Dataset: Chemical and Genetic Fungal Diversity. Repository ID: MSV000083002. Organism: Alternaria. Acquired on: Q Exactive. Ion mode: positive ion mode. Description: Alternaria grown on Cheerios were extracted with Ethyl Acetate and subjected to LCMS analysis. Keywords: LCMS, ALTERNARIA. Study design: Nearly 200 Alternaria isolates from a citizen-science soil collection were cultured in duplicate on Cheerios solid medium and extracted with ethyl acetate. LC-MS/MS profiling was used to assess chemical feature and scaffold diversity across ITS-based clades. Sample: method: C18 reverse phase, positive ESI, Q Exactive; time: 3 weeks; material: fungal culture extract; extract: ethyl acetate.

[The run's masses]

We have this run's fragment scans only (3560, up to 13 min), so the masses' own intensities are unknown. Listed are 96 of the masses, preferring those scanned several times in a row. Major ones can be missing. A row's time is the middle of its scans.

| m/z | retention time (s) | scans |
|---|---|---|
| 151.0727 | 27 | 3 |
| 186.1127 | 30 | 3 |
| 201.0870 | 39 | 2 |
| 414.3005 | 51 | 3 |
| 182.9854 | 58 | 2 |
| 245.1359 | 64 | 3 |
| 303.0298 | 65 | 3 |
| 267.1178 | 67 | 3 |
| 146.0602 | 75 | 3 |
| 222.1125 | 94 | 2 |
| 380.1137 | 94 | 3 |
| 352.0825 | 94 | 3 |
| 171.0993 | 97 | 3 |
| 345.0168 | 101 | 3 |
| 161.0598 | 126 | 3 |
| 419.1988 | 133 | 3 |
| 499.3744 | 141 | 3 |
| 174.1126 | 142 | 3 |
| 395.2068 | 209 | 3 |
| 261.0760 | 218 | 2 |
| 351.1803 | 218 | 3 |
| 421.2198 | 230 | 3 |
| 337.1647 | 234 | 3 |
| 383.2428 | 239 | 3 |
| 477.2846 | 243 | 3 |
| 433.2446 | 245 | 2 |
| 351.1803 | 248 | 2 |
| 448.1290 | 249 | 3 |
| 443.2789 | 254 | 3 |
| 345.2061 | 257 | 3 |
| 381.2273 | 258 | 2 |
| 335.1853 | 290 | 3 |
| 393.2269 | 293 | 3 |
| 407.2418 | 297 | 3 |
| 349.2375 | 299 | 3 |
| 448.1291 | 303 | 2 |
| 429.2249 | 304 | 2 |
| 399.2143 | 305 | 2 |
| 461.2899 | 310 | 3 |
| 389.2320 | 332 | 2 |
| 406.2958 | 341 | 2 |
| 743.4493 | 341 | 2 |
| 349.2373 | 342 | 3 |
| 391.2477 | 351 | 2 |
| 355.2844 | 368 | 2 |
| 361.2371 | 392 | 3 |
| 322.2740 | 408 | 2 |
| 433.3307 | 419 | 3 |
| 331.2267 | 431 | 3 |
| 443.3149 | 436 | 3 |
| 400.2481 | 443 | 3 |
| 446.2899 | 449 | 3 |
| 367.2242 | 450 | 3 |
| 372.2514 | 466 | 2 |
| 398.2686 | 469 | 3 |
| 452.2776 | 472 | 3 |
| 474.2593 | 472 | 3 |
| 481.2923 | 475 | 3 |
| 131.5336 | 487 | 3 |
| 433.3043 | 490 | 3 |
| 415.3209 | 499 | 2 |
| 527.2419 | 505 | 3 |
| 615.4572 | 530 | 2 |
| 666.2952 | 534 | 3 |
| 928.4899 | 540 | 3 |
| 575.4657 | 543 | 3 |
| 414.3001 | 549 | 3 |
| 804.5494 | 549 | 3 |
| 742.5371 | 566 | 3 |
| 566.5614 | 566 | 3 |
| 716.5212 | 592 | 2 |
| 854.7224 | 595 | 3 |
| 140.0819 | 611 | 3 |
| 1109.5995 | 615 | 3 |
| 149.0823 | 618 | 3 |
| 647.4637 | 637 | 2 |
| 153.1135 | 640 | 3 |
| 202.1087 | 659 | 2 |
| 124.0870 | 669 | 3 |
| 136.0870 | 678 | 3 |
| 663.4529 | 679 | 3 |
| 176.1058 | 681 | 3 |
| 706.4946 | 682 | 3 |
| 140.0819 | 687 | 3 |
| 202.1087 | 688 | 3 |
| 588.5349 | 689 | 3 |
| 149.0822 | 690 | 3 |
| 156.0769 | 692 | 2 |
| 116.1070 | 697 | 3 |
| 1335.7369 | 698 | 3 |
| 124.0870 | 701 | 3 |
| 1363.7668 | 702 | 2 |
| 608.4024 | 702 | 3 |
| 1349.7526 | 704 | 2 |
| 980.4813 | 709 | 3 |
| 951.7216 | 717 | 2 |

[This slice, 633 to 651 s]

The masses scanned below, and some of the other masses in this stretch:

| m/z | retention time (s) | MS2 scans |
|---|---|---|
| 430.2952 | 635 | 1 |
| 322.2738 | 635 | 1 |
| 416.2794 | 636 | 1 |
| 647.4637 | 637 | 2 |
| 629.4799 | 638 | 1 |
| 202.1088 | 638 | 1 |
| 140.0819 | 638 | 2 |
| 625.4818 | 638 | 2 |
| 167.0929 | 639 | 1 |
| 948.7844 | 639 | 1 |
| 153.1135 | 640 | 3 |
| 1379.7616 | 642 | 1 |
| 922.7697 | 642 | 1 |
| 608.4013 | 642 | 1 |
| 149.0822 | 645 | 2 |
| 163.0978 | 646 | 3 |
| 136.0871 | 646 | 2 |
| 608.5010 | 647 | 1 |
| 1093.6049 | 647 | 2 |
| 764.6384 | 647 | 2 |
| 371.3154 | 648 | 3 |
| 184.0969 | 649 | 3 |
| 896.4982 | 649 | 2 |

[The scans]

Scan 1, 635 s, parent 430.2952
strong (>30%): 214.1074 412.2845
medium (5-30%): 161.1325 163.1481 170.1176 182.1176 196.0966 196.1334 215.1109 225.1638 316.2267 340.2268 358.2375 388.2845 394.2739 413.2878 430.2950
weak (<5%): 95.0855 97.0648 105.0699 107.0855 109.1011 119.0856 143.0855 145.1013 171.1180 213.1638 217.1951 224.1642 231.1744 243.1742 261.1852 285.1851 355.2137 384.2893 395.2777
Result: [M+H]+ of C26H39NO4; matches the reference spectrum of CCC(C)c1c(O)c(C(=O)C2C3C(C)CC(C)CC3C=CC2C2(C)OC2C)c(O)n1C.
Assigned peaks:
m/z 95.0855 C7H11+
m/z 97.0648 C6H9O+
m/z 105.0699 C8H9+
m/z 107.0855 C8H11+
m/z 109.1011 C8H13+
m/z 119.0856 C9H11+
m/z 143.0855 C11H11+
m/z 145.1013 C11H13+
m/z 161.1325 C12H17+
m/z 163.1481 C12H19+
m/z 170.1176 C9H16NO2+ from *c1c(O)c(C(C)CC)n(C)c1O
m/z 182.1176 C10H16NO2+
m/z 196.0966 C10H14NO3+ from *C(=O)c1c(O)c(C(C)CC)n(C)c1O
m/z 196.1334 C11H18NO2+
m/z 213.1638 C16H21+
m/z 214.1074 C10H16NO4+
m/z 217.1951 C16H25+
m/z 224.1642 C13H22NO2+
m/z 225.1638 C17H21+
m/z 231.1744 C16H23O+
m/z 243.1742 C17H23O+
m/z 261.1852 C17H25O2+ from *C(=O)C1C2C(C)CC(C)CC2C=CC1C1(C)OC1C
m/z 285.1851 C19H25O2+
m/z 316.2267 C20H30NO2+
m/z 340.2268 C22H30NO2+
m/z 358.2375 C22H32NO3+ from *C1C=CC2CC(C)CC(C)C2C1C(=O)c1c(O)c(C(C)CC)n(C)c1O
m/z 384.2893 C25H38NO2+
m/z 388.2845 C24H38NO3+
m/z 394.2739 C26H36NO2+
m/z 412.2845 C26H38NO3+
m/z 430.2950 C26H40NO4+ (precursor)

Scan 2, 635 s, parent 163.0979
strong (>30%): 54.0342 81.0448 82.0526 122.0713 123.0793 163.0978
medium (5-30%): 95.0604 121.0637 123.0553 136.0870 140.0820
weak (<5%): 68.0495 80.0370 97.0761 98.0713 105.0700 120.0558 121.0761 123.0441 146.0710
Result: The ion is C8H11N4+.
Assigned peaks:
m/z 54.0342 C3H4N+
m/z 81.0448 C4H5N2+
m/z 95.0604 C5H7N2+
m/z 122.0713 C6H8N3+
m/z 123.0793 C6H9N3+•
m/z 136.0870 C7H10N3+
m/z 163.0978 C8H11N4+ (precursor)

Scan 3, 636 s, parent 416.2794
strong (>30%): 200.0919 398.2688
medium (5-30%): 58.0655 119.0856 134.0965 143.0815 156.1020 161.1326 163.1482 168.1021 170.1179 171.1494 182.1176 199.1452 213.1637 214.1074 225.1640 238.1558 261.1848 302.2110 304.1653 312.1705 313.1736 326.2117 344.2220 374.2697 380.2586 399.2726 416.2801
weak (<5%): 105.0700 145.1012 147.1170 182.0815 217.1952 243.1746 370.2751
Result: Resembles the [M+H]+ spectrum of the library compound (CCC(C)c1c(O)c(C(=O)C2C3C(C)CC(C)CC3C=CC2C2(C)OC2C)c(O)n1C, m/z 430.2952); the precursor differs by -CH2. Likely C25H37NO4, observed as [M+H]+. The formula is firmer than the structure.
Assigned peaks:
m/z 105.0700 C8H9+
m/z 119.0856 C9H11+
m/z 145.1012 C11H13+
m/z 147.1170 C11H15+
m/z 156.1020 C8H14NO2+
m/z 161.1326 C12H17+
m/z 163.1482 C12H19+
m/z 168.1021 C9H14NO2+
m/z 170.1179 C9H16NO2+
m/z 182.0815 C9H12NO3+
m/z 182.1176 C10H16NO2+
m/z 200.0919 C9H14NO4+
m/z 213.1637 C16H21+
m/z 214.1074 C10H16NO4+
m/z 217.1952 C16H25+
m/z 225.1640 C17H21+
m/z 243.1746 C17H23O+
m/z 261.1848 C17H25O2+
m/z 302.2110 C19H28NO2+
m/z 326.2117 C21H28NO2+
m/z 344.2220 C21H30NO3+
m/z 370.2751 C24H36NO2+
m/z 374.2697 C23H36NO3+
m/z 380.2586 C25H34NO2+
m/z 398.2688 C25H36NO3+
m/z 416.2801 C25H38NO4+ (precursor)

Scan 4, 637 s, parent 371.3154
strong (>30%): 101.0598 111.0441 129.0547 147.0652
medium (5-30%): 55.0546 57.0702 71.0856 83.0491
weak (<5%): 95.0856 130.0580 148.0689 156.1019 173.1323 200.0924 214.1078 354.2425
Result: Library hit: Di(2-ethylhexyl) adipate; C22H42O4; [M+H]+; CCCCC(CC)COC(=O)CCCCC(=O)OCC(CC)CCCC.
Assigned peaks:
m/z 55.0546 C4H7+
m/z 57.0702 C4H9+ from *CCCC
m/z 71.0856 C5H11+
m/z 101.0598 C5H9O2+
m/z 111.0441 C6H7O2+
m/z 129.0547 C6H9O3+
m/z 147.0652 C6H11O4+

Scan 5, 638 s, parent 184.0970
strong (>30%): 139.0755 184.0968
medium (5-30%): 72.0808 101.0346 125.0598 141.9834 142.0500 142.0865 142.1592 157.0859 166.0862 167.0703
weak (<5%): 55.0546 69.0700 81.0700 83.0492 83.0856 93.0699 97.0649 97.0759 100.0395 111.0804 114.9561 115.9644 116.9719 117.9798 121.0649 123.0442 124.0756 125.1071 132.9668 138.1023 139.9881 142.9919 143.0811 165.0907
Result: The ion is C9H14NO3+.
Assigned peaks:
m/z 55.0546 C4H7+
m/z 69.0700 C5H9+
m/z 72.0808 C4H10N+
m/z 81.0700 C6H9+
m/z 83.0492 C5H7O+
m/z 83.0856 C6H11+
m/z 93.0699 C7H9+
m/z 97.0649 C6H9O+
m/z 100.0395 C4H6NO2+
m/z 111.0804 C7H11O+
m/z 121.0649 C8H9O+
m/z 123.0442 C7H7O2+
m/z 124.0756 C7H10NO+
m/z 125.0598 C7H9O2+
m/z 139.0755 C8H11O2+
m/z 142.0500 C6H8NO3+
m/z 142.0865 C7H12NO2+
m/z 157.0859 C8H13O3+
m/z 166.0862 C9H12NO2+
m/z 167.0703 C9H11O3+
m/z 184.0968 C9H14NO3+ (precursor)

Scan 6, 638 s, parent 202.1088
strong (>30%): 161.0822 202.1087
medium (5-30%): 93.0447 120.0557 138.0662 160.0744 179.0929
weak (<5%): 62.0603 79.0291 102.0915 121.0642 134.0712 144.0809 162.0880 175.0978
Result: The ion is C10H12N5+.
Assigned peaks:
m/z 79.0291 C4H3N2+
m/z 93.0447 C5H5N2+
m/z 120.0557 C6H6N3+
m/z 134.0712 C7H8N3+
m/z 160.0744 C8H8N4+•
m/z 161.0822 C8H9N4+
m/z 202.1087 C10H12N5+ (precursor)

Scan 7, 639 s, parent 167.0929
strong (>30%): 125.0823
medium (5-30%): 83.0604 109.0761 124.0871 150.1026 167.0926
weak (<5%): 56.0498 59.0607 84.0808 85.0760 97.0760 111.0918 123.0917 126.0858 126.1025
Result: Ion C7H11N4O+, likely [M+H]+ of C7H10N4O; structure open. Likely class: Organonitrogen compounds.
Chance of each structure for C7H10N4O [M+H]+:
CC(=O)Nc1nc(C)nc(C)n1 (in silico), p=0.06
CC(=O)Nc1nnc(C)c(C)n1 (in silico), p=0.05
N-[6-(methylamino)pyrimidin-4-yl]acetamide, CNc1cc(NC(C)=O)ncn1, p=0.04
other, p=0.85
Assigned peaks:
m/z 83.0604 C4H7N2+
m/z 109.0761 C6H9N2+
m/z 124.0871 C6H10N3+
m/z 125.0823 C5H9N4+
m/z 167.0926 C7H11N4O+ (precursor)

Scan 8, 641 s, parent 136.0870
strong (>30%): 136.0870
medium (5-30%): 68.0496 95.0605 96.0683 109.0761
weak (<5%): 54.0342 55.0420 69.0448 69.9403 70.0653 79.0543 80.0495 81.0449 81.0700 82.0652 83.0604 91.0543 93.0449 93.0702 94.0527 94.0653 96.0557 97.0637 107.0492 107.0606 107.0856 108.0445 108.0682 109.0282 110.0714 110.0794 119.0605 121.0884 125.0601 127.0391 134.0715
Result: The ion is C7H10N3+.
Assigned peaks:
m/z 54.0342 C3H4N+
m/z 68.0496 C4H6N+
m/z 69.0448 C3H5N2+
m/z 70.0653 C4H8N+
m/z 79.0543 C6H7+
m/z 80.0495 C5H6N+
m/z 81.0449 C4H5N2+
m/z 81.0700 C6H9+
m/z 82.0652 C5H8N+
m/z 83.0604 C4H7N2+
m/z 93.0449 C5H5N2+
m/z 94.0527 C5H6N2+•
m/z 94.0653 C6H8N+
m/z 95.0605 C5H7N2+
m/z 96.0557 C4H6N3+
m/z 107.0606 C6H7N2+
m/z 109.0761 C6H9N2+
m/z 110.0714 C5H8N3+
m/z 119.0605 C7H7N2+
m/z 136.0870 C7H10N3+ (precursor)

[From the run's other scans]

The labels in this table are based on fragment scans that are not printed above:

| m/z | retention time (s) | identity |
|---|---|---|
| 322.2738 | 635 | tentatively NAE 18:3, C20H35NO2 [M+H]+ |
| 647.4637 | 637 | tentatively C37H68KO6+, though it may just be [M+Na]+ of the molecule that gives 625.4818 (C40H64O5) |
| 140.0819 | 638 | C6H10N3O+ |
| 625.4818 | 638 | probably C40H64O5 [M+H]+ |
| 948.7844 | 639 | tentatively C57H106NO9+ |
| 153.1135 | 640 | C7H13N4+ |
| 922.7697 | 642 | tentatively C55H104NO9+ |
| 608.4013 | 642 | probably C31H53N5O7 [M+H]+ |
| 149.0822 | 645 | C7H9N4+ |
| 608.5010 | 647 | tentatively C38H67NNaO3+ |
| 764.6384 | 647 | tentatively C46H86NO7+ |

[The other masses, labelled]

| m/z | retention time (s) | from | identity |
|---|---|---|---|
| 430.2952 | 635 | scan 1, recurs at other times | putatively CCC(C)c1c(O)c(C(=O)C2C3C(C)CC(C)CC3C=CC2C2(C)OC2C)c(O)n1C, C26H39NO4 [M+H]+ (perhaps background, or a peak's tail) |
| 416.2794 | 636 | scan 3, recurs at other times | probably C25H37NO4 [M+H]+ (perhaps background, or a peak's tail) |
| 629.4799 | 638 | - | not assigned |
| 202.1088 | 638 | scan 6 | C10H12N5+ |
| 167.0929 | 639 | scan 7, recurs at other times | probably C7H10N4O [M+H]+ (perhaps background, or a peak's tail) |
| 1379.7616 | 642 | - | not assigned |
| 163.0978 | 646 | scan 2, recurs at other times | C8H11N4+ (perhaps background, or a peak's tail) |
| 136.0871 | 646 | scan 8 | C7H10N3+ |
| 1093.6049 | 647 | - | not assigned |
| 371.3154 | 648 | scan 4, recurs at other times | putatively Di(2-ethylhexyl) adipate, C22H42O4 [M+H]+, usually a lab contaminant (perhaps background, or a peak's tail) |
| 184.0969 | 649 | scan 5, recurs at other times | C9H14NO3+ (perhaps background, or a peak's tail) |
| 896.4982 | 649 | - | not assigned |